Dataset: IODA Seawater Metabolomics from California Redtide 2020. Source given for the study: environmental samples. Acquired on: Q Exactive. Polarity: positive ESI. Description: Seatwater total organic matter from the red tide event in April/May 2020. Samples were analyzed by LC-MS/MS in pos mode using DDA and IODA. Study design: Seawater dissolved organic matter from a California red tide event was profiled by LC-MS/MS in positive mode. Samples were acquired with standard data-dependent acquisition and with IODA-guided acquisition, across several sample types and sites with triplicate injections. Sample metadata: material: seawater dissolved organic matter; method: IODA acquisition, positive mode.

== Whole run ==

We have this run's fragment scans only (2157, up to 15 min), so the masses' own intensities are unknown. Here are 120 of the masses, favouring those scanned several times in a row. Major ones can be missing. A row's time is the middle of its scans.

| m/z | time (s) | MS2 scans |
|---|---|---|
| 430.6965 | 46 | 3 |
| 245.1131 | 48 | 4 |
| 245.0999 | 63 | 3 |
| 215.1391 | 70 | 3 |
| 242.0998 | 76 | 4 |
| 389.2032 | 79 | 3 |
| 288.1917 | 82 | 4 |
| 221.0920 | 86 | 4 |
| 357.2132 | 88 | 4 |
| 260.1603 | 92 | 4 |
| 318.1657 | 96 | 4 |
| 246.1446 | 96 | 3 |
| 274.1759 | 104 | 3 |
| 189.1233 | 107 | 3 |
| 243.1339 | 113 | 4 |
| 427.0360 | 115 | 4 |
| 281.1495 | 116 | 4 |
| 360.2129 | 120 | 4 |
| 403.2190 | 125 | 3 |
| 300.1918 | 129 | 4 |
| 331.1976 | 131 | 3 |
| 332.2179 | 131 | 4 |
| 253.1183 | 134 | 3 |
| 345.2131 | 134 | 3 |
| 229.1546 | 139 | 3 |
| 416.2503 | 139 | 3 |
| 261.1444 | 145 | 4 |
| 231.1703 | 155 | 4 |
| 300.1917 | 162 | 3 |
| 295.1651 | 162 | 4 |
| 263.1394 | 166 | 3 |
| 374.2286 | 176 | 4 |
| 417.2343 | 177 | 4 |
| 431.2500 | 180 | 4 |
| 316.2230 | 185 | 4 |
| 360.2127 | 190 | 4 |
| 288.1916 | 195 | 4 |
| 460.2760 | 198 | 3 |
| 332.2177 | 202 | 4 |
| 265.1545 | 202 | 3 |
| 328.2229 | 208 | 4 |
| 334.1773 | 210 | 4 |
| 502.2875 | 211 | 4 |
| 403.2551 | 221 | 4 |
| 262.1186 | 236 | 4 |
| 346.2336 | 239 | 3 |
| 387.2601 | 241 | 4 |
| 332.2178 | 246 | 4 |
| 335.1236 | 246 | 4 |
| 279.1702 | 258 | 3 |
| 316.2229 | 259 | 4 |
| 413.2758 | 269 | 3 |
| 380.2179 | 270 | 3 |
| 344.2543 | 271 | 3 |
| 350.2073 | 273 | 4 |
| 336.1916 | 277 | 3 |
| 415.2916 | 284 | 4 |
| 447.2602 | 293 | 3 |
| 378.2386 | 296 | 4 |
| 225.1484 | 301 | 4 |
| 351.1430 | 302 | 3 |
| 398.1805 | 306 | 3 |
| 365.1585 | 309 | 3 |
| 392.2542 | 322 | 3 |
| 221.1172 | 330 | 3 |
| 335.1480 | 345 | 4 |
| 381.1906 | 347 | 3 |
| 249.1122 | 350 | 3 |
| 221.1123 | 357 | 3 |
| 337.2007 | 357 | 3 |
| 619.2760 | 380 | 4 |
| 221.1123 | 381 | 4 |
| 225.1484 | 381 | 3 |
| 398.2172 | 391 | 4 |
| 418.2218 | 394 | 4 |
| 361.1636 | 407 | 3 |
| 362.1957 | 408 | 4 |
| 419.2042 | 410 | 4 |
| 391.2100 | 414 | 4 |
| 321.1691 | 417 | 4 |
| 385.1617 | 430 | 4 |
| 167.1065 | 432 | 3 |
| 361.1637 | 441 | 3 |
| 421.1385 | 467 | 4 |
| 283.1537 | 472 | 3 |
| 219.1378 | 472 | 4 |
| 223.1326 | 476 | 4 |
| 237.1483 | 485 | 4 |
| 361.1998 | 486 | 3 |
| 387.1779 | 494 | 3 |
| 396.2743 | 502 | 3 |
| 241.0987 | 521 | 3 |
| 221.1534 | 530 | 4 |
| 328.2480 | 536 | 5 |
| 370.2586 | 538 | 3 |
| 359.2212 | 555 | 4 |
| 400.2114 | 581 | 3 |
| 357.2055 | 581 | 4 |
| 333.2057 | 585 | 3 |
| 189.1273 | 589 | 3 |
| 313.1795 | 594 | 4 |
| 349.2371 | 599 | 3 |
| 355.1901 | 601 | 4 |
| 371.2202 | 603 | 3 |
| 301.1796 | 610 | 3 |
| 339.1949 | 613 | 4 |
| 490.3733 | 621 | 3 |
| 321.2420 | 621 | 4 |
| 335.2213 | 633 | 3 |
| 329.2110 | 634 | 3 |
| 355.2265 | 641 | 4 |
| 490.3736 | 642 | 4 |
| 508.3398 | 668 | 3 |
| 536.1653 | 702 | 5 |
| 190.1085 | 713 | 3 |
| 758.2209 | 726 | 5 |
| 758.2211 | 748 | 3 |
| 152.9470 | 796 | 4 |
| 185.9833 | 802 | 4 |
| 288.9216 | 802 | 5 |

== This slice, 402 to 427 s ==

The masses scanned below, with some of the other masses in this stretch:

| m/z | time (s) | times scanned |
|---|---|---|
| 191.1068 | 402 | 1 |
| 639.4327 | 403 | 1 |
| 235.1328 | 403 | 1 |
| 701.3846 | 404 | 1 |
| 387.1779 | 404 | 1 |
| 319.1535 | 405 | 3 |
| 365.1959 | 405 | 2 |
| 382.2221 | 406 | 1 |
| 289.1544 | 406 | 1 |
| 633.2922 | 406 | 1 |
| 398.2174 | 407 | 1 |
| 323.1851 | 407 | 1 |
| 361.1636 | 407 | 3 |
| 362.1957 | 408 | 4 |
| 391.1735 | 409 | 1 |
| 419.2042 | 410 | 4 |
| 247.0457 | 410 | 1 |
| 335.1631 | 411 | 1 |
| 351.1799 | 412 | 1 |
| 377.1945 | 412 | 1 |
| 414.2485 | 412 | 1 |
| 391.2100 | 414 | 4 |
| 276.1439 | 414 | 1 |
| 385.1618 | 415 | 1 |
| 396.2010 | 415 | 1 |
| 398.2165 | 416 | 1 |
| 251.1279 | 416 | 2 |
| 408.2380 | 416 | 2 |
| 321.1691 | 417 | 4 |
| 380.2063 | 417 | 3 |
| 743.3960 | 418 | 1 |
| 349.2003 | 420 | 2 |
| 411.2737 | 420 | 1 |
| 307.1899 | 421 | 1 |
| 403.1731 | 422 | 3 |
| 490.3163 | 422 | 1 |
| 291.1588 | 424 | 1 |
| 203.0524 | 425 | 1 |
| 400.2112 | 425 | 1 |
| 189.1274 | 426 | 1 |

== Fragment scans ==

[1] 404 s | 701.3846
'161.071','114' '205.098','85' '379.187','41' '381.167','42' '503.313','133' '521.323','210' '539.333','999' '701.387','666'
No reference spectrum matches. Candidate ion formulas, none certain: C34H57N2O13+, score 0.26. Losses from the precursor: C6H10O5 to 539.333, C6H12O6 to 521.323.

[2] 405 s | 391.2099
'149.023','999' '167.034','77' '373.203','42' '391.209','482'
C22H31O6+; most likely C22H30O6 as [M+H]+. No structure assigned. Confidence 0.90.
Annotated peaks: 391.209 = precursor; 167.034 = C8H7O4+; 149.023 = C8H5O3+

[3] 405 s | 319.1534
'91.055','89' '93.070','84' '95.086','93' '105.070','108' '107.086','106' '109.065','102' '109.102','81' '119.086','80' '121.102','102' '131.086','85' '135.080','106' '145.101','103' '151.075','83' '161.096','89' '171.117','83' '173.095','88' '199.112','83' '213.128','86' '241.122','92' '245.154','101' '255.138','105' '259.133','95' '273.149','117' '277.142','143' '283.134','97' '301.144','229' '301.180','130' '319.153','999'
C18H23O5+; most likely C18H22O5 as [M+H]+. No structure assigned. Confidence 0.72.
Annotated peaks: 319.153 = precursor; 301.144 = C18H21O4+; 283.134 = C18H19O3+; 273.149 = C17H21O3+; 259.133 = C16H19O3+; 255.138 = C17H19O2+; 245.154 = C16H21O2+; 241.122 = C16H17O2+; 213.128 = C15H17O+; 199.112 = C14H15O+; 171.117 = C13H15+; 161.096 = C11H13O+; 151.075 = C9H11O2+; 145.101 = C11H13+; 135.080 = C9H11O+; 131.086 = C10H11+; 121.102 = C9H13+; 119.086 = C9H11+; 109.102 = C8H13+; 109.065 = C7H9O+; 107.086 = C8H11+; 105.070 = C8H9+; 95.086 = C7H11+; 93.070 = C7H9+; 91.055 = C7H7+
Chance of each structure for C18H22O5 [M+H]+: 0.13 Laurycolactone A, CC1=CC(=O)C2(C)C1CC(=O)C1(C)C3C(=O)OC(C3C)C(O)C21; 0.12 3-hydroxy-5,17-dioxo-4,5-secoestra-2,10-diene-3-oic acid, CC12CCC3C(=CC=C(O)C(=O)O)C(=O)CCC3C1CCC2=O; 0.03 CC12OC34CC5CC3C3OC(=O)CC6CCCC(O1)(C4C5)C63O2; 0.72 not listed

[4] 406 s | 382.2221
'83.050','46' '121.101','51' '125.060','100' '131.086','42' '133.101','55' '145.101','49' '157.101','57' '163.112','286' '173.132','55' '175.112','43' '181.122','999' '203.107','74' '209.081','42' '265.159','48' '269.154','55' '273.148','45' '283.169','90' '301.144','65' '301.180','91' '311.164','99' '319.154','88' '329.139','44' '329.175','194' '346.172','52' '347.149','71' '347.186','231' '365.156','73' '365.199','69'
C20H32NO6+; most likely C20H28O6 as [M+NH4]+. No structure assigned. Confidence 0.98.
Annotated peaks: 347.186 = C20H27O5+; 329.175 = C20H25O4+; 319.154 = C18H23O5+; 311.164 = C20H23O3+; 301.180 = C19H25O3+; 301.144 = C18H21O4+; 283.169 = C19H23O2+; 273.148 = C17H21O3+; 269.154 = C18H21O2+; 265.159 = C19H21O+; 209.081 = C11H13O4+; 203.107 = C13H15O2+; 181.122 = C11H17O2+; 175.112 = C12H15O+; 173.132 = C13H17+; 163.112 = C11H15O+; 157.101 = C12H13+; 145.101 = C11H13+; 133.101 = C10H13+; 131.086 = C10H11+; 125.060 = C7H9O2+; 121.101 = C9H13+; 83.050 = C5H7O+

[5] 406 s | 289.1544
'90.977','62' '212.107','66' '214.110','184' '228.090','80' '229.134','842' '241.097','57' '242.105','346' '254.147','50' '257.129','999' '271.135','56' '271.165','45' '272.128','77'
C16H21N2O3+; most likely C16H20N2O3 as [M+H]+. No structure assigned. Confidence 0.81.
Annotated peaks: 272.128 = C16H18NO3+; 257.129 = C15H17N2O2+; 242.105 = C14H14N2O2+•; 241.097 = C14H13N2O2+; 229.134 = C14H17N2O+; 214.110 = C13H14N2O+•; 212.107 = C14H14NO+
Chance of each structure for C16H20N2O3 [M+H]+: 0.10 Rollipyrrole, C=CC1=C(C)C(=O)NC1(C=C1NC(=O)C(CC)=C1C)OC; 0.04 CCC1=C(C)C(=O)NC1=Cc1[nH]c(C)c(C(=O)OC)c1C; 0.03 CCC1=C(C)C(=O)NC1=Cc1[nH]cc(CCC(=O)O)c1C; 0.83 not listed

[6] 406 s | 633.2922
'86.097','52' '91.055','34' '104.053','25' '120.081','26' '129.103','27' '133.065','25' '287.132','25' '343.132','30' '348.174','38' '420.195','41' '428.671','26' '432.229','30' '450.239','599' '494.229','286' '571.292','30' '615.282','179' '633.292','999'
C34H41N4O8+; most likely C34H40N4O8 as [M+H]+. No structure assigned. Confidence 0.95. Likely class: Tetrapyrroles and derivatives.
Annotated peaks: 633.292 = precursor; 615.282 = C34H39N4O7+; 571.292 = C33H39N4O5+; 494.229 = C27H32N3O6+; 450.239 = C26H32N3O4+; 432.229 = C26H30N3O3+; 133.065 = C9H9O+; 129.103 = C6H13N2O+; 120.081 = C8H10N+; 91.055 = C7H7+; 86.097 = C5H12N+

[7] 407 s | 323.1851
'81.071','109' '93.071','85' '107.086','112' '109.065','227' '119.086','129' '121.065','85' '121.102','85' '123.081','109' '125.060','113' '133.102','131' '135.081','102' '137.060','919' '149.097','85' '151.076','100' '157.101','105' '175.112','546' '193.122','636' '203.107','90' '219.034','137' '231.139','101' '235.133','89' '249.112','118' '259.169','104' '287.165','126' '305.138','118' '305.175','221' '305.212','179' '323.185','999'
The ion is C18H27O5+. Confidence 0.98.
Annotated peaks: 323.185 = precursor; 305.175 = C18H25O4+; 287.165 = C18H23O3+; 259.169 = C17H23O2+; 249.112 = C14H17O4+; 235.133 = C14H19O3+; 231.139 = C15H19O2+; 203.107 = C13H15O2+; 193.122 = C12H17O2+; 175.112 = C12H15O+; 157.101 = C12H13+; 151.076 = C9H11O2+; 149.097 = C10H13O+; 137.060 = C8H9O2+; 135.081 = C9H11O+; 133.102 = C10H13+; 125.060 = C7H9O2+; 123.081 = C8H11O+; 121.102 = C9H13+; 121.065 = C8H9O+; 119.086 = C9H11+; 109.065 = C7H9O+; 107.086 = C8H11+; 93.071 = C7H9+; 81.071 = C6H9+

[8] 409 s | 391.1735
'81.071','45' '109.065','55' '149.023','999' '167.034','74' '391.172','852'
C19H28NaO7+; most likely C19H28O7 as [M+Na]+. No structure assigned. This scan alone may not settle the call. Confidence 0.73.
Annotated peaks: 391.172 = precursor; 167.034 = C8H7O4+; 149.023 = C8H5O3+; 109.065 = C7H9O+; 81.071 = C6H9+

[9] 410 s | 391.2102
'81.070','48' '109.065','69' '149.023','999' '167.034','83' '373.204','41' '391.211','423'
Tentative composition C22H31O6+. This scan alone may not settle the call. Confidence 0.74.
Annotated peaks: 391.211 = precursor; 167.034 = C8H7O4+; 149.023 = C8H5O3+; 109.065 = C7H9O+; 81.070 = C6H9+

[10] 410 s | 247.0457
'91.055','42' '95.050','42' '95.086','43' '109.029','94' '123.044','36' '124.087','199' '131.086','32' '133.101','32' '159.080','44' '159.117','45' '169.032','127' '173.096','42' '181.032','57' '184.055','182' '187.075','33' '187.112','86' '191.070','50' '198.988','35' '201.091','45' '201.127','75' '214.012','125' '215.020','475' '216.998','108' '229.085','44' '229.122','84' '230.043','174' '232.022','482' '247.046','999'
C10H15O3S2+; most likely C10H14O3S2 as [M+H]+. No structure assigned. Confidence 0.95.
Annotated peaks: 247.046 = precursor; 232.022 = C9H12O3S2+•; 230.043 = C10H14O2S2+•; 216.998 = C8H9O3S2+; 215.020 = C9H11O2S2+; 214.012 = C9H10O2S2+•; 198.988 = C8H7O2S2+; 184.055 = C9H12O2S+•; 181.032 = C9H9O2S+; 169.032 = C8H9O2S+; 133.101 = C10H13+; 131.086 = C10H11+; 123.044 = C7H7O2+; 109.029 = C6H5O2+; 95.086 = C7H11+; 95.050 = C6H7O+; 91.055 = C7H7+
Chance of each structure for C10H14O3S2 [M+H]+: 0.16 COc1cc([S+](C)[O-])c(OC)cc1SC (in silico); 0.84 not listed

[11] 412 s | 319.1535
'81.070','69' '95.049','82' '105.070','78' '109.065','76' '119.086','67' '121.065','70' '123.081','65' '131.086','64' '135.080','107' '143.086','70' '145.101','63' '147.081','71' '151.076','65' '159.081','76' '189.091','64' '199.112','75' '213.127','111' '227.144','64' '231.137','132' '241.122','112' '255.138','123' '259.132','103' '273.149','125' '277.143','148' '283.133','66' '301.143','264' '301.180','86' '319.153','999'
C18H23O5+; most likely C18H22O5 as [M+H]+. No structure assigned. Confidence 0.84.
Annotated peaks: 319.153 = precursor; 301.143 = C18H21O4+; 283.133 = C18H19O3+; 277.143 = C16H21O4+; 273.149 = C17H21O3+; 255.138 = C17H19O2+; 241.122 = C16H17O2+; 227.144 = C16H19O+; 213.127 = C15H17O+; 199.112 = C14H15O+; 189.091 = C12H13O2+; 159.081 = C11H11O+; 151.076 = C9H11O2+; 147.081 = C10H11O+; 145.101 = C11H13+; 143.086 = C11H11+; 135.080 = C9H11O+; 131.086 = C10H11+; 123.081 = C8H11O+; 121.065 = C8H9O+; 119.086 = C9H11+; 109.065 = C7H9O+; 105.070 = C8H9+; 95.049 = C6H7O+; 81.070 = C6H9+
Chance of each structure for C18H22O5 [M+H]+: 0.36 Laurycolactone A, CC1=CC(=O)C2(C)C1CC(=O)C1(C)C3C(=O)OC(C3C)C(O)C21; 0.07 3-hydroxy-5,17-dioxo-4,5-secoestra-2,10-diene-3-oic acid, CC12CCC3C(=CC=C(O)C(=O)O)C(=O)CCC3C1CCC2=O; 0.03 CC12OC34CC5CC3C3OC(=O)CC6CCCC(O1)(C4C5)C63O2; 0.54 not listed

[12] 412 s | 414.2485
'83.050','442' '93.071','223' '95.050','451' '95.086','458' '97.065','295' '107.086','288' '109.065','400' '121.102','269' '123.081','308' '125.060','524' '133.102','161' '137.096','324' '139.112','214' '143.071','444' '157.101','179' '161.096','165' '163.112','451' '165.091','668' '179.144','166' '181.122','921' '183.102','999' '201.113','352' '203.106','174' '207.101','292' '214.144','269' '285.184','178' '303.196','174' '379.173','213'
The ion is C21H36NO7+. Confidence 1.00.
Annotated peaks: 303.196 = C19H27O3+; 285.184 = C19H25O2+; 214.144 = C11H20NO3+; 207.101 = C12H15O3+; 203.106 = C13H15O2+; 201.113 = C10H17O4+; 183.102 = C10H15O3+; 181.122 = C11H17O2+; 179.144 = C12H19O+; 165.091 = C10H13O2+; 163.112 = C11H15O+; 161.096 = C11H13O+; 157.101 = C12H13+; 143.071 = C7H11O3+; 139.112 = C9H15O+; 137.096 = C9H13O+; 133.102 = C10H13+; 125.060 = C7H9O2+; 123.081 = C8H11O+; 121.102 = C9H13+; 109.065 = C7H9O+; 107.086 = C8H11+; 97.065 = C6H9O+; 95.086 = C7H11+; 95.050 = C6H7O+; 93.071 = C7H9+; 83.050 = C5H7O+

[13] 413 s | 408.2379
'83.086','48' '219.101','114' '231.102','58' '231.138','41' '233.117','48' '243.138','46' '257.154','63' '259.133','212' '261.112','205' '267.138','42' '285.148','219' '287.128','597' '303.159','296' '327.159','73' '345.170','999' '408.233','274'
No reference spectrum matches. Candidate ion formulas, none certain: C22H34NO6+, score 0.49.

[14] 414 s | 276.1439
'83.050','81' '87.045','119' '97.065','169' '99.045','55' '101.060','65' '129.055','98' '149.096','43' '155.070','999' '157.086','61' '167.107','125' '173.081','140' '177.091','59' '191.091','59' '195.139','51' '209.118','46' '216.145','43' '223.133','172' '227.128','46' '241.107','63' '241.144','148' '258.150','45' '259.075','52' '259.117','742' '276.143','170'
The ion is C12H22NO6+. Confidence 0.98.
Annotated peaks: 276.143 = precursor; 259.117 = C12H19O6+; 241.107 = C12H17O5+; 191.091 = C8H15O5+; 177.091 = C11H13O2+; 173.081 = C8H13O4+; 167.107 = C10H15O2+; 157.086 = C8H13O3+; 155.070 = C8H11O3+; 149.096 = C10H13O+; 129.055 = C6H9O3+; 101.060 = C5H9O2+; 99.045 = C5H7O2+; 97.065 = C6H9O+; 87.045 = C4H7O2+; 83.050 = C5H7O+

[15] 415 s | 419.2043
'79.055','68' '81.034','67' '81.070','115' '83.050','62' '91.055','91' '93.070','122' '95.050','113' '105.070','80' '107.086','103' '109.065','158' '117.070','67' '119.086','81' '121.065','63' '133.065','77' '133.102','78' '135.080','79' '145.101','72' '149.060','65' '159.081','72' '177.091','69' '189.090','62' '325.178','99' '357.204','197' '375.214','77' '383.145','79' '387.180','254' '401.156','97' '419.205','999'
C21H32NaO7+; most likely C21H32O7 as [M+Na]+. No structure assigned. Confidence 0.79.
Annotated peaks: 419.205 = precursor; 375.214 = C20H32NaO5+; 357.204 = C20H30NaO4+; 325.178 = C19H26NaO3+; 189.090 = C12H13O2+; 177.091 = C11H13O2+; 159.081 = C11H11O+; 149.060 = C9H9O2+; 145.101 = C11H13+; 135.080 = C9H11O+; 133.102 = C10H13+; 133.065 = C9H9O+; 121.065 = C8H9O+; 119.086 = C9H11+; 117.070 = C9H9+; 109.065 = C7H9O+; 107.086 = C8H11+; 105.070 = C8H9+; 95.050 = C6H7O+; 93.070 = C7H9+; 91.055 = C7H7+; 83.050 = C5H7O+; 81.070 = C6H9+; 81.034 = C5H5O+; 79.055 = C6H7+

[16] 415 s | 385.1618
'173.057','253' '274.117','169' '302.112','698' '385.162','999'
Tentative composition C20H26NaO6+. Confidence 0.73.
Annotated peaks: 385.162 = precursor; 302.112 = C15H19NaO5+•; 274.117 = C14H19NaO4+•; 173.057 = C9H10NaO2+

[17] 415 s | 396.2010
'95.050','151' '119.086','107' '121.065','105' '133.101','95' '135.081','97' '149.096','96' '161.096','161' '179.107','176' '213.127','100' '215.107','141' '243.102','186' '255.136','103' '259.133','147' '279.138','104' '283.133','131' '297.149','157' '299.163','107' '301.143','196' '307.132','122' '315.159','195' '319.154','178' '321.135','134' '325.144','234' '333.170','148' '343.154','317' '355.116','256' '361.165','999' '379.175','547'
C20H30NO7+; most likely C20H26O7 as [M+NH4]+. No structure assigned. Confidence 0.98.
Annotated peaks: 379.175 = C20H27O7+; 361.165 = C20H25O6+; 343.154 = C20H23O5+; 333.170 = C19H25O5+; 325.144 = C20H21O4+; 319.154 = C18H23O5+; 315.159 = C19H23O4+; 301.143 = C18H21O4+; 297.149 = C19H21O3+; 283.133 = C18H19O3+; 279.138 = C19H19O2+; 259.133 = C16H19O3+; 215.107 = C14H15O2+; 213.127 = C15H17O+; 179.107 = C11H15O2+; 161.096 = C11H13O+; 149.096 = C10H13O+; 135.081 = C9H11O+; 133.101 = C10H13+; 121.065 = C8H9O+; 119.086 = C9H11+; 95.050 = C6H7O+

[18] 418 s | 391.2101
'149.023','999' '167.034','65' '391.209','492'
Tentative composition C22H31O6+. This scan alone may not settle the call. Confidence 0.70.
Annotated peaks: 391.209 = precursor; 167.034 = C8H7O4+; 149.023 = C8H5O3+

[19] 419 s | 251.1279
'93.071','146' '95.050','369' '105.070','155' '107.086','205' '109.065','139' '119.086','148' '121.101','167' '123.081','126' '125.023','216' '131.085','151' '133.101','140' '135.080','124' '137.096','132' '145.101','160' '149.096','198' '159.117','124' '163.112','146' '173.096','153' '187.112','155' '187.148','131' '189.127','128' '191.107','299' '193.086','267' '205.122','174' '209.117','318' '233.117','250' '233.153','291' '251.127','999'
The ion is C14H19O4+. Confidence 1.00.
Annotated peaks: 251.127 = precursor; 233.117 = C14H17O3+; 209.117 = C12H17O3+; 205.122 = C13H17O2+; 193.086 = C11H13O3+; 191.107 = C12H15O2+; 189.127 = C13H17O+; 187.112 = C13H15O+; 173.096 = C12H13O+; 163.112 = C11H15O+; 159.117 = C12H15+; 149.096 = C10H13O+; 145.101 = C11H13+; 137.096 = C9H13O+; 135.080 = C9H11O+; 133.101 = C10H13+; 131.085 = C10H11+; 125.023 = C6H5O3+; 123.081 = C8H11O+; 121.101 = C9H13+; 119.086 = C9H11+; 109.065 = C7H9O+; 107.086 = C8H11+; 105.070 = C8H9+; 95.050 = C6H7O+; 93.071 = C7H9+

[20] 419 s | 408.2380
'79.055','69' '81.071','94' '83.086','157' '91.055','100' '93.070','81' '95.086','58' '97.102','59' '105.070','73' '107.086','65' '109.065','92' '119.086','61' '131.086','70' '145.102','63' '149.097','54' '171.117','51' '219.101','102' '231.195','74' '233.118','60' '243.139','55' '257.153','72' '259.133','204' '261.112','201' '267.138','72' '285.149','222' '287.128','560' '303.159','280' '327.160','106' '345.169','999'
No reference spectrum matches. Candidate ion formulas, none certain: C22H34NO6+, score 0.55. Under C22H34NO6+: fragments: 345.169 C20H25O5+, 327.160 C20H23O4+, 303.159 C18H23O4+, 261.112 C15H17O4+, 259.133 C16H19O3+, 243.139 C16H19O2+, 233.118 C14H17O3+, 231.195 C13H27O3+, 219.101 C13H15O3+, 171.117 C13H15+, 149.097 C10H13O+, 145.102 C11H13+, 131.086 C10H11+, 119.086 C9H11+, 109.065 C7H9O+, 107.086 C8H11+, 105.070 C8H9+, 97.102 C7H13+, 95.086 C7H11+, 93.070 C7H9+, 91.055 C7H7+, 83.086 C6H11+, 81.071 C6H9+, 79.055 C6H7+.

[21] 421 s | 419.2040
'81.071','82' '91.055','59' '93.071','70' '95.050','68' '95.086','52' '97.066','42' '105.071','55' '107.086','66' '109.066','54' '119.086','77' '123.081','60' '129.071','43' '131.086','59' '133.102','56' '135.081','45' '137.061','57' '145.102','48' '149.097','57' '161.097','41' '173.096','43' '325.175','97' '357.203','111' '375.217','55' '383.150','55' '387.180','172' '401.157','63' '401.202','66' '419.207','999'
C21H32NaO7+; most likely C21H32O7 as [M+Na]+. No structure assigned. This ion alone may not settle the call. Confidence 0.88.
Annotated peaks: 419.207 = precursor; 357.203 = C20H30NaO4+; 173.096 = C12H13O+; 161.097 = C11H13O+; 149.097 = C10H13O+; 145.102 = C11H13+; 137.061 = C8H9O2+; 135.081 = C9H11O+; 133.102 = C10H13+; 131.086 = C10H11+; 129.071 = C10H9+; 123.081 = C8H11O+; 119.086 = C9H11+; 109.066 = C7H9O+; 107.086 = C8H11+; 105.071 = C8H9+; 97.066 = C6H9O+; 95.086 = C7H11+; 95.050 = C6H7O+; 93.071 = C7H9+; 91.055 = C7H7+; 81.071 = C6H9+

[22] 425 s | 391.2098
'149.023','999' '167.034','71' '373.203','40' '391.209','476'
C22H31O6+; most likely C22H30O6 as [M+H]+. No structure assigned. Confidence 0.90.
Annotated peaks: 391.209 = precursor; 167.034 = C8H7O4+; 149.023 = C8H5O3+

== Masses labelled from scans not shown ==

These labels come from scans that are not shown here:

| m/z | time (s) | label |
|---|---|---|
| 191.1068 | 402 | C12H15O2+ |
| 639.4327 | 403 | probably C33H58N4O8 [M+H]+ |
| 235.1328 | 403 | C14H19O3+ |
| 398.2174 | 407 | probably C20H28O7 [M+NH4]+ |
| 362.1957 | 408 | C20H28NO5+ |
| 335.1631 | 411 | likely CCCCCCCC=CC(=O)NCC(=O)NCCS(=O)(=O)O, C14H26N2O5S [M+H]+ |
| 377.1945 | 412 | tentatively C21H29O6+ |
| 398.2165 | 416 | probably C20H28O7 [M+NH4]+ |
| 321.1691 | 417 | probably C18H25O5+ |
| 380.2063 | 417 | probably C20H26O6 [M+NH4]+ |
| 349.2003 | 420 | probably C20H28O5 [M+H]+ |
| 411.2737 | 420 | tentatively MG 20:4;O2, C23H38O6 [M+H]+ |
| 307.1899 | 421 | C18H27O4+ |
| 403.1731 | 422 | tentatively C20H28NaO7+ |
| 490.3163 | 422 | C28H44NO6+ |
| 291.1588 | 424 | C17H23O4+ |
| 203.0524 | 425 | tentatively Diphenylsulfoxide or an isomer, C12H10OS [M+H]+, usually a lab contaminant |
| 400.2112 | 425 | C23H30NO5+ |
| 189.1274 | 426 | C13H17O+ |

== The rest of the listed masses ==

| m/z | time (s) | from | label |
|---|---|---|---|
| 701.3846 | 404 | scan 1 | no label |
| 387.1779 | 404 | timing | probably [M+Na]+ of the molecule that gives 382.2221 (C20H28O6) |
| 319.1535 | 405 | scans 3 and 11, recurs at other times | probably C18H22O5 [M+H]+ (perhaps background, or a peak's tail) |
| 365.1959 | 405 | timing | probably [M+H]+ of the molecule that gives 382.2221 (C20H28O6) |
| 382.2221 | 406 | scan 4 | probably C20H28O6 [M+NH4]+ |
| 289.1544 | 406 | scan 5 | probably C16H20N2O3 [M+H]+ |
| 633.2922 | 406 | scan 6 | probably C34H40N4O8 [M+H]+ |
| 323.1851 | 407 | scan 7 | C18H27O5+ |
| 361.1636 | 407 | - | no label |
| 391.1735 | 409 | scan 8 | probably C19H28O7 [M+Na]+ |
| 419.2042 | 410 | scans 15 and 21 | probably C21H32O7 [M+Na]+ |
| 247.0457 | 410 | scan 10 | probably C10H14O3S2 [M+H]+ |
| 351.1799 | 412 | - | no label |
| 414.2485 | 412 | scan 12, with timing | probably [M+NH4]+ of the molecule that gives 419.2042 (C21H32O7) |
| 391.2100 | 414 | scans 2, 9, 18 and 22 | probably C22H30O6 [M+H]+ |
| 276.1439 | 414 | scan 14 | C12H22NO6+ |
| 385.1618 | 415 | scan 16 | tentatively C20H26NaO6+ |
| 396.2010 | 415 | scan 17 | probably C20H26O7 [M+NH4]+ |
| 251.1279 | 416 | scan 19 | C14H19O4+ |
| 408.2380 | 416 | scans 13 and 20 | no label |
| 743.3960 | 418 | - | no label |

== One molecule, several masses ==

- At 406 s, 3 masses probably come from one molecule, C20H28O6: 382.2221 [M+NH4]+, 365.1959 [M+H]+ and 387.1779 [M+Na]+.
- At 410 s, 2 masses probably come from one molecule, C21H32O7: 419.2042 [M+Na]+ and 414.2485 [M+NH4]+.